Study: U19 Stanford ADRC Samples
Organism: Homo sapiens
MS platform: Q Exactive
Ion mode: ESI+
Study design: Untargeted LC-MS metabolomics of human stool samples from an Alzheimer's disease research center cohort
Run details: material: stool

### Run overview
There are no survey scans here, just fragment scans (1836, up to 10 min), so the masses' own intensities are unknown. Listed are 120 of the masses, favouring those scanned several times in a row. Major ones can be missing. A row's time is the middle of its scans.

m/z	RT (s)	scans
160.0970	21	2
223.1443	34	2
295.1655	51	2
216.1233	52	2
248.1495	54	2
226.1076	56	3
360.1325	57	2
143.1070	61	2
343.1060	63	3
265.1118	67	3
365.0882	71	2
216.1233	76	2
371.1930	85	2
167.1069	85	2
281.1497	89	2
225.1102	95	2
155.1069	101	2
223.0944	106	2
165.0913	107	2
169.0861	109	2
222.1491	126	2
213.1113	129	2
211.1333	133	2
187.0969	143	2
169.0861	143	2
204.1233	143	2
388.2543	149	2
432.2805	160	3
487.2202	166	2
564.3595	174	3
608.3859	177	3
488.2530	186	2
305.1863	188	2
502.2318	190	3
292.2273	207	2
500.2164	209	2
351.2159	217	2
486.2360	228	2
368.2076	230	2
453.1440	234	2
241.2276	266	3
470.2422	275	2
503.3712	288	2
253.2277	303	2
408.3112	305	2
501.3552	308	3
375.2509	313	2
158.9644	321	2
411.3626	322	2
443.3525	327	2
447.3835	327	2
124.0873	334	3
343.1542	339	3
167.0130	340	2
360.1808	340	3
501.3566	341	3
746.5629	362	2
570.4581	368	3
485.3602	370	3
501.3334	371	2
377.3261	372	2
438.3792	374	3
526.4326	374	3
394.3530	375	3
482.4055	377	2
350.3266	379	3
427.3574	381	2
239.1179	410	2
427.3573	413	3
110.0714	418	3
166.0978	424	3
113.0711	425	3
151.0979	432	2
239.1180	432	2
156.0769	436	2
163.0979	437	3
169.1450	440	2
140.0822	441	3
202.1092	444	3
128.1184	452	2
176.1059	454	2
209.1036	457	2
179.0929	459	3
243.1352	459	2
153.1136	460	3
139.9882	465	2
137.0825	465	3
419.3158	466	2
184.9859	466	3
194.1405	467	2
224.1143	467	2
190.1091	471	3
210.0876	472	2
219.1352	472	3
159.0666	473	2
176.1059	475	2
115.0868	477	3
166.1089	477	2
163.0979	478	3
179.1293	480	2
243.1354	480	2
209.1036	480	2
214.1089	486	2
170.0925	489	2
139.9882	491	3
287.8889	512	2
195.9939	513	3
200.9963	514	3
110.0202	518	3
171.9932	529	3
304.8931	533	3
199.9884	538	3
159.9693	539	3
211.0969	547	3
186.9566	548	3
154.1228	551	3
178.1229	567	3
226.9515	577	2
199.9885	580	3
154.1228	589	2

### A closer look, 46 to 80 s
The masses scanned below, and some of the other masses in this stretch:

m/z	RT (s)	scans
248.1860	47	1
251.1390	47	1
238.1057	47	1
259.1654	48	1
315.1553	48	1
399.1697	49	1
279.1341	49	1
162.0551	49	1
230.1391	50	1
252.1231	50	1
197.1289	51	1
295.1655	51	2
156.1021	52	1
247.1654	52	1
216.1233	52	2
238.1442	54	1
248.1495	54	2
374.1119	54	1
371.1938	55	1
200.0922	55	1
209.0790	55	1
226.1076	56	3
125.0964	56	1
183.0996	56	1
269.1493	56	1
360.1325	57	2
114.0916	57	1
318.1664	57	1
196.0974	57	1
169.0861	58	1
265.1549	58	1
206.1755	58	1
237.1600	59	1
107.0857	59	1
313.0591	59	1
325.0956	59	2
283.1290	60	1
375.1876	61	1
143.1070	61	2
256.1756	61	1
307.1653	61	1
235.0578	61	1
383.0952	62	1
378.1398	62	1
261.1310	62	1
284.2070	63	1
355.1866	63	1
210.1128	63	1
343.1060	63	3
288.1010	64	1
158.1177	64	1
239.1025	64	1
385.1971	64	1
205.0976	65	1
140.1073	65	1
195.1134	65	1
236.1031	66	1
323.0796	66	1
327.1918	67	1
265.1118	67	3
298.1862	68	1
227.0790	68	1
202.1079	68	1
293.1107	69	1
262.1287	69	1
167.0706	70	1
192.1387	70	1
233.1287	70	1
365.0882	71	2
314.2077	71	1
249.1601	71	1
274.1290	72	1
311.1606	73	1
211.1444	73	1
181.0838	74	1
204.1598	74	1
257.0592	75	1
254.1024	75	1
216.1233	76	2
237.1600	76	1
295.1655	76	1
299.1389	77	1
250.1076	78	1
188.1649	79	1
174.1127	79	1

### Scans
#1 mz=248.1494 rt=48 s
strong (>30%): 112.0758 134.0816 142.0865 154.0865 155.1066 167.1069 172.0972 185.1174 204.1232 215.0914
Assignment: Likely formula C11H21NO5 ([M+H]+, ion C11H22NO5+).
Annotated peaks:
m/z 112.0758 C6H10NO+
m/z 134.0816 C5H12NO3+
m/z 142.0865 C7H12NO2+
m/z 154.0865 C8H12NO2+
m/z 155.1066 C9H15O2+
m/z 167.1069 C10H15O2+
m/z 172.0972 C8H14NO3+
m/z 185.1174 C10H17O3+
m/z 204.1232 C9H18NO4+

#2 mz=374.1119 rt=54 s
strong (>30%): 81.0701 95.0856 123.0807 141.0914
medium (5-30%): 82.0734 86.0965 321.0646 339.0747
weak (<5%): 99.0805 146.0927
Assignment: Fragments with one fitting formula: 141.0914 C8H13O2+, 123.0807 C8H11O+, 95.0856 C7H11+, 86.0965 C5H12N+, 81.0701 C6H9+. Candidate ion formulas, none certain: C15H21ClN3O6+ 0.23. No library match.

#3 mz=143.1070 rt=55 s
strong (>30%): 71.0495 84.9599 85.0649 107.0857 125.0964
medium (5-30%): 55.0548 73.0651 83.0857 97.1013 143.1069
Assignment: Ion formula C8H15O2+; adduct and structure open.
Annotated peaks:
m/z 55.0548 C4H7+
m/z 71.0495 C4H7O+
m/z 73.0651 C4H9O+
m/z 83.0857 C6H11+
m/z 85.0649 C5H9O+
m/z 97.1013 C7H13+
m/z 107.0857 C8H11+
m/z 125.0964 C8H13O+
m/z 143.1069 C8H15O2+ precursor

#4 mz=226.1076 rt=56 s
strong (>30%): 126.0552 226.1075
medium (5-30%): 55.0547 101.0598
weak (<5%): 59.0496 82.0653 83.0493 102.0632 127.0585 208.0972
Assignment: Best ion formula, uncertain: C11H16NO4+.
Annotated peaks:
m/z 55.0547 C4H7+
m/z 83.0493 C5H7O+
m/z 101.0598 C5H9O2+
m/z 126.0552 C6H8NO2+
m/z 226.1075 C11H16NO4+ precursor
Candidates for C11H15NO4 [M+H]+, with the chance of each:
5-(3-hydroxy-2-methyl-4-oxo-1-pyridinyl)pentanoic acid, Cc1c(O)c(=O)ccn1CCCCC(=O)O: 0.35
other: 0.65

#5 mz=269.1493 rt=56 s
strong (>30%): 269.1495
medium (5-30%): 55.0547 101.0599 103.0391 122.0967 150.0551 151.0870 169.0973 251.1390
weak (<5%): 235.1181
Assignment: Best ion formula, uncertain: C13H21N2O4+. A better scan would help confirm this.
Annotated peaks:
m/z 55.0547 C4H7+
m/z 101.0599 C5H9O2+
m/z 103.0391 C4H7O3+
m/z 122.0967 C8H12N+
m/z 150.0551 C8H8NO2+
m/z 151.0870 C8H11N2O+
m/z 169.0973 C8H13N2O2+
m/z 251.1390 C13H19N2O3+
m/z 269.1495 C13H21N2O4+ precursor

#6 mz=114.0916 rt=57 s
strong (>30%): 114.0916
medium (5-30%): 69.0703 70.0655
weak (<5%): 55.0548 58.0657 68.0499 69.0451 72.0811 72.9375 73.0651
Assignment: Tentatively Caprolactam, OC1=NCCCCC1 (C6H11NO, [M+H]+). A better scan would help confirm this.
Annotated peaks:
m/z 55.0548 C4H7+
m/z 58.0657 C3H8N+
m/z 68.0499 C4H6N+
m/z 69.0703 C5H9+
m/z 70.0655 C4H8N+
m/z 72.0811 C4H10N+
m/z 73.0651 C4H9O+
m/z 114.0916 C6H12NO+ precursor
Candidates, with the chance of each:
Caprolactam, OC1=NCCCCC1 as [M+H]+: 0.60
Aminocaproic acid, NCCCCCC(=O)O as [M+H-H2O]+: 0.03
other: 0.37

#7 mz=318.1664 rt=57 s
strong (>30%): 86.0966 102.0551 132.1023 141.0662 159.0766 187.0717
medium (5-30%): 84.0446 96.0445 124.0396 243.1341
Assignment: [M+H]+ of C13H23N3O6; a weak lead is Gly-Glu-Leu, CC(C)CC(NC(=O)C(CCC(=O)O)NC(=O)CN)C(=O)O or something close to it. Class: Carboxylic acids and derivatives.
Annotated peaks:
m/z 84.0446 C4H6NO+
m/z 86.0966 C5H12N+
m/z 96.0445 C5H6NO+
m/z 102.0551 C4H8NO2+
m/z 124.0396 C6H6NO2+
m/z 132.1023 C6H14NO2+
m/z 141.0662 C6H9N2O2+
m/z 159.0766 C6H11N2O3+
m/z 187.0717 C7H11N2O4+
m/z 243.1341 C11H19N2O4+
Candidates for C13H23N3O6 [M+H]+, with the chance of each:
Gly-Glu-Leu, CC(C)CC(NC(=O)C(CCC(=O)O)NC(=O)CN)C(=O)O: 0.33
Gly-Glu-Ile, CCC(C)C(NC(=O)C(CCC(=O)O)NC(=O)CN)C(=O)O: 0.09
other: 0.58

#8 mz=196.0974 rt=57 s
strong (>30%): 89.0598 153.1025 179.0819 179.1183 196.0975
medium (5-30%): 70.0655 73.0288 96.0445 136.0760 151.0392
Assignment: Best ion formula, uncertain: C10H14NO3+.
Annotated peaks:
m/z 70.0655 C4H8N+
m/z 73.0288 C3H5O2+
m/z 89.0598 C4H9O2+
m/z 96.0445 C5H6NO+
m/z 136.0760 C8H10NO+
m/z 151.0392 C8H7O3+
m/z 196.0975 C10H14NO3+ precursor

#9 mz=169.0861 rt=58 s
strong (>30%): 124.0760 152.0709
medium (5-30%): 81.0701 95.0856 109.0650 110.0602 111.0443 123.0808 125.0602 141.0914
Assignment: Likely formula C9H12O3 ([M+H]+, ion C9H13O3+). Much of the strong signal is not assigned to this ion.

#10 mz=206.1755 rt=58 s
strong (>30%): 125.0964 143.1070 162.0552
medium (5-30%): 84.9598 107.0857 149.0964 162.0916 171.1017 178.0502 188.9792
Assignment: Likely formula C10H20O3 ([M+NH4]+, ion C10H24NO3+).
Annotated peaks:
m/z 107.0857 C8H11+
m/z 125.0964 C8H13O+
m/z 143.1070 C8H15O2+

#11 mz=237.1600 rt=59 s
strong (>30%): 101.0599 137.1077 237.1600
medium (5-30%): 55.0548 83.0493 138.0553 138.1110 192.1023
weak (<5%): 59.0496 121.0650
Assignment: Ion formula C13H21N2O2+; adduct and structure open.
Annotated peaks:
m/z 55.0548 C4H7+
m/z 59.0496 C3H7O+
m/z 83.0493 C5H7O+
m/z 101.0599 C5H9O2+
m/z 121.0650 C8H9O+
m/z 137.1077 C8H13N2+
m/z 138.0553 C7H8NO2+
m/z 192.1023 C11H14NO2+
m/z 237.1600 C13H21N2O2+ precursor

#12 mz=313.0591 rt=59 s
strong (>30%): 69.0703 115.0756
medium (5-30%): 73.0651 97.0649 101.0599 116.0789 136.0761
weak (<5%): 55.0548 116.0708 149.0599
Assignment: Likely formula C10H16O9S ([M+H]+, ion C10H17O9S+). This ion alone may not settle the call.
Annotated peaks:
m/z 55.0548 C4H7+
m/z 69.0703 C5H9+
m/z 73.0651 C4H9O+
m/z 97.0649 C6H9O+
m/z 101.0599 C5H9O2+
m/z 115.0756 C6H11O2+
m/z 149.0599 C9H9O2+

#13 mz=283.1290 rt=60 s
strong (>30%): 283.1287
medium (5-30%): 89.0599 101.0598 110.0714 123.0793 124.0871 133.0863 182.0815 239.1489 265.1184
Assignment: Best ion formula, uncertain: C13H19N2O5+. A better scan would help confirm this.
Annotated peaks:
m/z 89.0599 C4H9O2+
m/z 101.0598 C5H9O2+
m/z 133.0863 C6H13O3+
m/z 182.0815 C9H12NO3+
m/z 265.1184 C13H17N2O4+
m/z 283.1287 C13H19N2O5+ precursor

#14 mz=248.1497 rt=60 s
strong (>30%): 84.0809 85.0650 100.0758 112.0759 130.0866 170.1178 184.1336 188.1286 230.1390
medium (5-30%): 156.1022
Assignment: Likely formula C11H21NO5 ([M+H]+, ion C11H22NO5+).
Annotated peaks:
m/z 84.0809 C5H10N+
m/z 85.0650 C5H9O+
m/z 100.0758 C5H10NO+
m/z 112.0759 C6H10NO+
m/z 130.0866 C6H12NO2+
m/z 156.1022 C8H14NO2+
m/z 170.1178 C9H16NO2+
m/z 184.1336 C10H18NO2+
m/z 188.1286 C9H18NO3+
m/z 230.1390 C11H20NO4+

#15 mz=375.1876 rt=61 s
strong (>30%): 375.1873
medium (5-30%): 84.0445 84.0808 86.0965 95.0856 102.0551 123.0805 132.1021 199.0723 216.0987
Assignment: Likely formula C15H26N4O7 ([M+H]+, ion C15H27N4O7+). A better scan would help confirm this.
Annotated peaks:
m/z 84.0445 C4H6NO+
m/z 84.0808 C5H10N+
m/z 86.0965 C5H12N+
m/z 95.0856 C7H11+
m/z 102.0551 C4H8NO2+
m/z 123.0805 C8H11O+
m/z 132.1021 C6H14NO2+
m/z 199.0723 C8H11N2O4+
m/z 216.0987 C8H14N3O4+
m/z 375.1873 C15H27N4O7+ precursor
Candidates for C15H26N4O7 [M+H]+, with the chance of each:
Asn-Glu-Ile, CCC(C)C(NC(=O)C(CCC(=O)O)NC(=O)C(N)CC(N)=O)C(=O)O: 0.07
Asn-Glu-Leu, CC(C)CC(NC(=O)C(CCC(=O)O)NC(=O)C(N)CC(N)=O)C(=O)O: 0.05
other: 0.88

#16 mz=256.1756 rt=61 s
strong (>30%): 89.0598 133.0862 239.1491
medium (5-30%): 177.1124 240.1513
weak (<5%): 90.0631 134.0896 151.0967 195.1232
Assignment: [M+NH4]+ of C10H22O6: pentaethylene glycol, OCCOCCOCCOCCOCCO. Class: Organooxygen compounds.
Annotated peaks:
m/z 89.0598 C4H9O2+ (*CCOCCO)
m/z 133.0862 C6H13O3+ (*CCOCCOCCO)
m/z 151.0967 C6H15O4+ (*OCCOCCOCCO)
m/z 177.1124 C8H17O4+ (*CCOCCOCCOCCO)
m/z 239.1491 C10H23O6+
Candidates for C10H22O6 [M+NH4]+, with the chance of each:
pentaethylene glycol, OCCOCCOCCOCCOCCO: 0.91
other: 0.09

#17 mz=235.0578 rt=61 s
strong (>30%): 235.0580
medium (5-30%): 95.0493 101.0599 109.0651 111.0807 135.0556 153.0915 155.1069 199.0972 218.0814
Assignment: Fragments with one fitting formula: 111.0807 C7H11O+, 109.0651 C7H9O+, 101.0599 C5H9O2+, 95.0493 C6H7O+. No formula scored well. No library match.

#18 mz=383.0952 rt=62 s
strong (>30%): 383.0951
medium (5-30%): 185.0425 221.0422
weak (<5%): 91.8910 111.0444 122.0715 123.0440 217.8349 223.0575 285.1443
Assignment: Likely formula C15H20O10 ([M+Na]+, ion C15H20NaO10+).
Annotated peaks:
m/z 111.0444 C6H7O2+
m/z 123.0440 C7H7O2+
m/z 185.0425 C6H10NaO5+
m/z 221.0422 C9H10NaO5+
m/z 223.0575 C9H12NaO5+
m/z 383.0951 C15H20NaO10+ precursor

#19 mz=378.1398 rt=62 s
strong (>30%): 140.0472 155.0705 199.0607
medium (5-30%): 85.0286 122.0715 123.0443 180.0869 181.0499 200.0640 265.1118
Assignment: Appears at about the same time as scan 18, and the two masses fit one molecule, C15H20O10, as [M+Na]+ there and [M+NH4]+ here. [M+NH4]+ of C15H20O10: Glucosyringic acid, COc1cc(C(=O)O)cc(OC)c1OC1OC(CO)C(O)C(O)C1O, or an isomer much like it. Class: Tannins.
Annotated peaks:
m/z 85.0286 C4H5O2+
m/z 123.0443 C7H7O2+
m/z 140.0472 C7H8O3+•
m/z 155.0705 C8H11O3+
m/z 180.0869 C6H14NO5+
m/z 181.0499 C9H9O4+
m/z 199.0607 C9H11O5+
Candidates for C15H20O10 [M+NH4]+, with the chance of each:
Glucosyringic acid, COc1cc(C(=O)O)cc(OC)c1OC1OC(CO)C(O)C(O)C1O: 0.40
Benzoic acid + 1O, 2MeO, O-Hex, COc1cc(C(=O)OC2OC(CO)C(O)C(O)C2O)cc(OC)c1O: 0.12
other: 0.48

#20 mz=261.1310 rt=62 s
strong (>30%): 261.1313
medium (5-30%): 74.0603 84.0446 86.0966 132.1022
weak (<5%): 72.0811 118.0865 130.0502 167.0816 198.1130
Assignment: Appears at about the same time as scan 16, and together they fit one molecule, C10H22O6, as [M+NH4]+ there and [M+Na]+ here. From this scan alone: Fragments with one fitting formula: 167.0816 C8H11N2O2+, 132.1022 C6H14NO2+, 118.0865 C5H12NO2+, 86.0966 C5H12N+, 84.0446 C4H6NO+, 74.0603 C3H8NO+, 72.0811 C4H10N+. Commonly read as 86.0966 (leucine or isoleucine immonium), 84.0446 (glutamate or glutamine fragment), though other structures fit. Candidate ion formulas, none certain: C8H17N6O4+ 0.12. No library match.

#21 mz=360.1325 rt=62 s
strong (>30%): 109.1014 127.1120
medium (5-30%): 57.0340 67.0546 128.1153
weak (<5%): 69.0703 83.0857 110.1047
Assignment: Likely formula C12H22O9S ([M+NH4]+, ion C12H26NO9S+). This ion alone may not settle the call.
Annotated peaks:
m/z 57.0340 C3H5O+
m/z 67.0546 C5H7+
m/z 109.1014 C8H13+
m/z 127.1120 C8H15O+

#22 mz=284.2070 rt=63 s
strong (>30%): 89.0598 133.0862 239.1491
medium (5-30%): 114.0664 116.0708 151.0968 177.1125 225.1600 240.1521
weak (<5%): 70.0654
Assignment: Tentatively 3,6,9,12,15-Pentaoxaheptadecan-1-ol, CCOCCOCCOCCOCCOCCO (C12H26O6, [M+NH4]+). Class: Organooxygen compounds.
Annotated peaks:
m/z 89.0598 C4H9O2+
m/z 133.0862 C6H13O3+
m/z 151.0968 C6H15O4+
m/z 239.1491 C10H23O6+
Candidates for C12H26O6 [M+NH4]+, with the chance of each:
3,6,9,12,15-Pentaoxaheptadecan-1-ol, CCOCCOCCOCCOCCOCCO: 0.53
other: 0.47

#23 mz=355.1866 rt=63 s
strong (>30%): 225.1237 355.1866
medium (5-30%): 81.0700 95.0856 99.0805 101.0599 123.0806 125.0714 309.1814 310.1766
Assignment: Likely formula C17H26N2O6 ([M+H]+, ion C17H27N2O6+).
Annotated peaks:
m/z 81.0700 C6H9+
m/z 95.0856 C7H11+
m/z 99.0805 C6H11O+
m/z 101.0599 C5H9O2+
m/z 123.0806 C8H11O+
m/z 125.0714 C6H9N2O+
m/z 225.1237 C11H17N2O3+
m/z 309.1814 C16H25N2O4+
m/z 355.1866 C17H27N2O6+ precursor

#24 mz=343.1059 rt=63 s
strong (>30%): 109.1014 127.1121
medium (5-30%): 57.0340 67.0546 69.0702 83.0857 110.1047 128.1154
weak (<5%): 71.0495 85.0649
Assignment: Likely formula C12H22O9S ([M+H]+, ion C12H23O9S+). This ion alone may not settle the call.
Annotated peaks:
m/z 57.0340 C3H5O+
m/z 67.0546 C5H7+
m/z 69.0702 C5H9+
m/z 83.0857 C6H11+
m/z 109.1014 C8H13+
m/z 127.1121 C8H15O+

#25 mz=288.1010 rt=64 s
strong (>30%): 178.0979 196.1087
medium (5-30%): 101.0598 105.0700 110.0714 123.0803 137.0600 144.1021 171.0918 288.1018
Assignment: Candidate ion formulas, none certain: C11H18N3O4S+ 0.62. Top candidate: [M+H]+ of C11H17N3O4S. If C11H18N3O4S+: assigned product ions: 196.1087 C9H14N3O2+, 178.0979 C9H12N3O+, 144.1021 C7H14NO2+, 137.0600 C8H9O2+, 123.0803 C8H11O+, 110.0714 C5H8N3+, 105.0700 C8H9+, 101.0598 C5H9O2+. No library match.

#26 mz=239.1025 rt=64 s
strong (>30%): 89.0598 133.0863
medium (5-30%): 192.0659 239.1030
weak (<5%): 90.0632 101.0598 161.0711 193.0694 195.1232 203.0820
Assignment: Ion formula C11H15N2O4+; adduct and structure open.
Annotated peaks:
m/z 89.0598 C4H9O2+
m/z 161.0711 C9H9N2O+
m/z 192.0659 C10H10NO3+
m/z 203.0820 C11H11N2O2+
m/z 239.1030 C11H15N2O4+ precursor
Candidates for C11H14N2O4 [M+H]+, with the chance of each:
Dietziamide C, CC1NC(=O)C(CC2=C(O)C(C)NC2=O)=C1O: 0.10
other: 0.90

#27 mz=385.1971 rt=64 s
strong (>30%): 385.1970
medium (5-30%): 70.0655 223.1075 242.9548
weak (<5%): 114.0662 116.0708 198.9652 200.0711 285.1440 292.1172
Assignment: Fragments with one fitting formula: 116.0708 C5H10NO2+, 114.0662 C4H8N3O+, 70.0655 C4H8N+. Commonly read as 70.0655 (proline immonium), though other structures fit. No formula scored well. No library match.

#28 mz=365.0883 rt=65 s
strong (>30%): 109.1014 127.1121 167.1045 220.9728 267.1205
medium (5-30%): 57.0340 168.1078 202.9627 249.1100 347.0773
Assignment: Likely formula C12H22O9S ([M+Na]+, ion C12H22NaO9S+). Class: Fatty Acyls.
Annotated peaks:
m/z 57.0340 C3H5O+
m/z 109.1014 C8H13+
m/z 127.1121 C8H15O+
m/z 167.1045 C8H16NaO2+
m/z 202.9627 C4H4NaO6S+
m/z 220.9728 C4H6NaO7S+
m/z 267.1205 C12H20NaO5+
m/z 347.0773 C12H20NaO8S+

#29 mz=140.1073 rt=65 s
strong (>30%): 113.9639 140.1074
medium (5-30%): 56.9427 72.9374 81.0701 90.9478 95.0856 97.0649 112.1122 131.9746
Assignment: Best ion formula, uncertain: C8H14NO+. This ion alone may not settle the call.

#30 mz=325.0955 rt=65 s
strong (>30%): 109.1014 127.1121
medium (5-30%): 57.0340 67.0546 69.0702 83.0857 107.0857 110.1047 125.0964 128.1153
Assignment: Elutes with scan 21, and together they fit one molecule, C12H22O9S, as [M+NH4]+ there and [M+H-H2O]+ here. From this scan alone: Fragments with one fitting formula: 127.1121 C8H15O+, 125.0964 C8H13O+, 109.1014 C8H13+, 107.0857 C8H11+, 83.0857 C6H11+, 69.0702 C5H9+, 67.0546 C5H7+, 57.0340 C3H5O+. Candidate ion formulas, none certain: C12H21O8S+ 0.42; C15H18ClN2O4+ 0.30. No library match.

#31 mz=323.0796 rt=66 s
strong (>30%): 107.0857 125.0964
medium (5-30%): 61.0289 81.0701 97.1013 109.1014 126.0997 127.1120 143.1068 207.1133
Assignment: Candidate ion formulas, none certain: C15H16ClN2O4+ 0.58. Top candidate: [M+H]+ of C15H15ClN2O4. If C15H16ClN2O4+: fragment formulas: 207.1133 C11H15N2O2+, 125.0964 C8H13O+, 109.1014 C8H13+, 107.0857 C8H11+, 97.1013 C7H13+, 81.0701 C6H9+, 61.0289 C2H5O2+. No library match.

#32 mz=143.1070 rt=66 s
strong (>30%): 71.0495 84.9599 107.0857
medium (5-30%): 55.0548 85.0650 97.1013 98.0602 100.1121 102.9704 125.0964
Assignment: Likely formula C8H14O2 ([M+H]+, ion C8H15O2+).
Annotated peaks:
m/z 55.0548 C4H7+
m/z 71.0495 C4H7O+
m/z 85.0650 C5H9O+
m/z 97.1013 C7H13+
m/z 107.0857 C8H11+
m/z 125.0964 C8H13O+

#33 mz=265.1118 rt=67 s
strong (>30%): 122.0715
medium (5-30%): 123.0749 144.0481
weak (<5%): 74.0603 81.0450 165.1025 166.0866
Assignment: Ion formula C12H17N4OS+; adduct and structure open. Class: Diazines.
Annotated peaks:
m/z 122.0715 C6H8N3+
m/z 144.0481 C6H10NOS+

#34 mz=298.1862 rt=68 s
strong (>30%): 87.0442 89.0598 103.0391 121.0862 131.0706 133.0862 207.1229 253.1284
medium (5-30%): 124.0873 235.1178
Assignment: Ion formula C12H28NO7+; adduct and structure open. Class: Carboxylic acids and derivatives.
Annotated peaks:
m/z 87.0442 C4H7O2+
m/z 89.0598 C4H9O2+
m/z 103.0391 C4H7O3+
m/z 121.0862 C5H13O3+
m/z 131.0706 C6H11O3+
m/z 133.0862 C6H13O3+
m/z 207.1229 C9H19O5+
m/z 235.1178 C10H19O6+
m/z 253.1284 C10H21O7+

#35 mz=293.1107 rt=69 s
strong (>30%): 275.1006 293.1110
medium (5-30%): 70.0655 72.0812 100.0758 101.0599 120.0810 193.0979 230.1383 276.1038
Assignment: Ion formula C12H18N2NaO5+; adduct and structure open. This ion alone may not settle the call.
Annotated peaks:
m/z 70.0655 C4H8N+
m/z 72.0812 C4H10N+
m/z 100.0758 C5H10NO+
m/z 101.0599 C5H9O2+
m/z 120.0810 C8H10N+
m/z 193.0979 C10H13N2O2+
m/z 275.1006 C12H16N2NaO4+
m/z 293.1110 C12H18N2NaO5+ precursor

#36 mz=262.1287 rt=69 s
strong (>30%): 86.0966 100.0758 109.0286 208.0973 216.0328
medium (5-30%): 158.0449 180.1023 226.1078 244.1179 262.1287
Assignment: Likely formula C11H19NO6 ([M+H]+, ion C11H20NO6+).
Annotated peaks:
m/z 86.0966 C5H12N+
m/z 100.0758 C5H10NO+
m/z 109.0286 C6H5O2+
m/z 158.0449 C6H8NO4+
m/z 180.1023 C10H14NO2+
m/z 208.0973 C11H14NO3+
m/z 226.1078 C11H16NO4+
m/z 244.1179 C11H18NO5+
m/z 262.1287 C11H20NO6+ precursor
Candidates for C11H19NO6 [M+H]+, with the chance of each:
CC(O)(CC(=O)O)CC(=O)NCCCCC(=O)O (in silico): 0.14
other: 0.86

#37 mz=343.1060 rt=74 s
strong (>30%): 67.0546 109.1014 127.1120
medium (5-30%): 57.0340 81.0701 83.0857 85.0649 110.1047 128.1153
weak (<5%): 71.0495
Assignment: Likely formula C12H22O9S ([M+H]+, ion C12H23O9S+). This ion alone may not settle the call.
Annotated peaks:
m/z 57.0340 C3H5O+
m/z 67.0546 C5H7+
m/z 71.0495 C4H7O+
m/z 81.0701 C6H9+
m/z 83.0857 C6H11+
m/z 85.0649 C5H9O+
m/z 109.1014 C8H13+
m/z 127.1120 C8H15O+

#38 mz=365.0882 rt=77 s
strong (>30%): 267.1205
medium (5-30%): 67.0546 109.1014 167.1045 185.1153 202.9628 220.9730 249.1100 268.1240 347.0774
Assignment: Likely formula C12H22O9S ([M+Na]+, ion C12H22NaO9S+). Class: Fatty Acyls.
Annotated peaks:
m/z 67.0546 C5H7+
m/z 109.1014 C8H13+
m/z 167.1045 C8H16NaO2+
m/z 185.1153 C8H18NaO3+
m/z 202.9628 C4H4NaO6S+
m/z 220.9730 C4H6NaO7S+
m/z 267.1205 C12H20NaO5+
m/z 347.0774 C12H20NaO8S+

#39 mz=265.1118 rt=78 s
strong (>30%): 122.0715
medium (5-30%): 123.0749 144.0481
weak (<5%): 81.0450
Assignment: Ion formula C12H17N4OS+; adduct and structure open. Class: Diazines.
Annotated peaks:
m/z 122.0715 C6H8N3+
m/z 144.0481 C6H10NOS+

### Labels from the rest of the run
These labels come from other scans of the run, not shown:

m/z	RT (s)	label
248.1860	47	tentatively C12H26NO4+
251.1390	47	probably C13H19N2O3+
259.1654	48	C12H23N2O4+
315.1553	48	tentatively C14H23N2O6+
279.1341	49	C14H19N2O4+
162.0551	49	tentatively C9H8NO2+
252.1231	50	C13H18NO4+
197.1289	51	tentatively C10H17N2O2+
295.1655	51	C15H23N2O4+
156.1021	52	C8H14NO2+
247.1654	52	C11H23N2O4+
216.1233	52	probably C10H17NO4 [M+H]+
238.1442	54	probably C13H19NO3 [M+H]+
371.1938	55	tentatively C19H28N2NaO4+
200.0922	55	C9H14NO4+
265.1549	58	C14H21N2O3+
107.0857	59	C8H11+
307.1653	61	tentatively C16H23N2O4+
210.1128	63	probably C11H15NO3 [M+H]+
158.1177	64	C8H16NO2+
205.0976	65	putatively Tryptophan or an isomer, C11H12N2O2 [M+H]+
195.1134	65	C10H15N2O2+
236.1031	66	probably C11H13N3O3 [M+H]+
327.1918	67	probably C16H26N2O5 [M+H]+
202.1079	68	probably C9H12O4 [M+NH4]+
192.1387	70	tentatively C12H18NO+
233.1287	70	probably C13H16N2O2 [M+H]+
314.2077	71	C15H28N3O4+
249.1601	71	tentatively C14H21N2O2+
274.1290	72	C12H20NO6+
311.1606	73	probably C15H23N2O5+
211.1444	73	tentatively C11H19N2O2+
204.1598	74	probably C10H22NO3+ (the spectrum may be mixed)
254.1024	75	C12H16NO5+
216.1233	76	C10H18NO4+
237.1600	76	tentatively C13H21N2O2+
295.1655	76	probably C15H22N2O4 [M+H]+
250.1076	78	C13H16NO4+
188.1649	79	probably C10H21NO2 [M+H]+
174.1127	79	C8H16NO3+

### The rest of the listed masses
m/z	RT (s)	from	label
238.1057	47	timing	probably [M+Na]+ of the molecule that gives 216.1233 (C10H17NO4)
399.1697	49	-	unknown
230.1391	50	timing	probably [M+H-H2O]+ of the molecule that gives 248.1495 (C11H21NO5)
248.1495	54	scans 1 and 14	probably C11H21NO5 [M+H]+
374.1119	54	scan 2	unknown
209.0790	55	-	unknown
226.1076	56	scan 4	tentatively C11H16NO4+
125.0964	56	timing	probably [M+H-H2O]+ of the molecule that gives 143.1070 (C8H14O2)
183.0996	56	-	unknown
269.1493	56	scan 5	tentatively C13H21N2O4+
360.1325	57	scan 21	probably C12H22O9S [M+NH4]+
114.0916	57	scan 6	tentatively Caprolactam, C6H11NO [M+H]+, usually a lab contaminant
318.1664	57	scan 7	tentatively Gly-Glu-Leu or an isomer, C13H23N3O6 [M+H]+
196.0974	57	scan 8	tentatively C10H14NO3+
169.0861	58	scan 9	probably C9H12O3 [M+H]+ (the spectrum may be mixed)
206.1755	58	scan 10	probably C10H20O3 [M+NH4]+
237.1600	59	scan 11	C13H21N2O2+
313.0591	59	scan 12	probably C10H16O9S [M+H]+
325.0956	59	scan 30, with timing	probably [M+H-H2O]+ of the molecule that gives 343.1060 (C12H22O9S)
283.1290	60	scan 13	tentatively C13H19N2O5+
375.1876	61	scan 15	probably C15H26N4O7 [M+H]+
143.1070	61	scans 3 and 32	probably C8H14O2 [M+H]+
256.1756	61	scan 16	pentaethylene glycol, C10H22O6 [M+NH4]+, usually a lab contaminant
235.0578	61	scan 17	unknown
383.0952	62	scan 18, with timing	probably [M+Na]+ of the molecule that gives 378.1398 (Glucosyringic acid or an isomer)
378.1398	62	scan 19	Glucosyringic acid or an isomer, C15H20O10 [M+NH4]+
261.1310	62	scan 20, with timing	probably [M+Na]+ of the molecule that gives 256.1756 (pentaethylene glycol), usually a lab contaminant
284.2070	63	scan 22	tentatively 3,6,9,12,15-Pentaoxaheptadecan-1-ol, C12H26O6 [M+NH4]+, usually a lab contaminant
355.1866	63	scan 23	probably C17H26N2O6 [M+H]+
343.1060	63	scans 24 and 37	probably C12H22O9S [M+H]+
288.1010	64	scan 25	unknown
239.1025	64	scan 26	C11H15N2O4+
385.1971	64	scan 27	unknown
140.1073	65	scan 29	tentatively C8H14NO+
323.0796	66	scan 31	unknown
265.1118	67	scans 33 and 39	C12H17N4OS+
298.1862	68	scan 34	C12H28NO7+
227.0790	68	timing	probably [M+Na]+ of the molecule that gives 205.0976 (putatively Tryptophan or an isomer)
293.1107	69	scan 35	probably C12H18N2NaO5+
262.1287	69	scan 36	probably C11H19NO6 [M+H]+
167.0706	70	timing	probably [M+H-H2O]+ of the molecule that gives 202.1079 (C9H12O4)
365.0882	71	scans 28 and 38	probably C12H22O9S [M+Na]+
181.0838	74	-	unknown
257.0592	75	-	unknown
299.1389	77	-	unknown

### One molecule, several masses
- At 52 s, 2 masses probably come from one molecule, C10H17NO4: 216.1233 [M+H]+ and 238.1057 [M+Na]+.
- At 54 s, 2 masses probably come from one molecule, C11H21NO5: 248.1495 [M+H]+ and 230.1391 [M+H-H2O]+.
- At 61 s, 2 masses probably come from one molecule, C8H14O2: 143.1070 [M+H]+ and 125.0964 [M+H-H2O]+.
- At 61 s, 2 masses probably come from one molecule, pentaethylene glycol (C10H22O6), usually a lab contaminant: 256.1756 [M+NH4]+ and 261.1310 [M+Na]+.
- At 62 s, 2 masses probably come from one molecule, Glucosyringic acid or an isomer (C15H20O10): 378.1398 [M+NH4]+ and 383.0952 [M+Na]+.
- At 63 s, 2 masses probably come from one molecule, C12H22O9S: 343.1060 [M+H]+ and 325.0956 [M+H-H2O]+.
- At 65 s, 2 masses probably come from one molecule, putatively Tryptophan or an isomer (C11H12N2O2): 205.0976 [M+H]+ and 227.0790 [M+Na]+.
- At 68 s, 2 masses probably come from one molecule, C9H12O4: 202.1079 [M+NH4]+ and 167.0706 [M+H-H2O]+.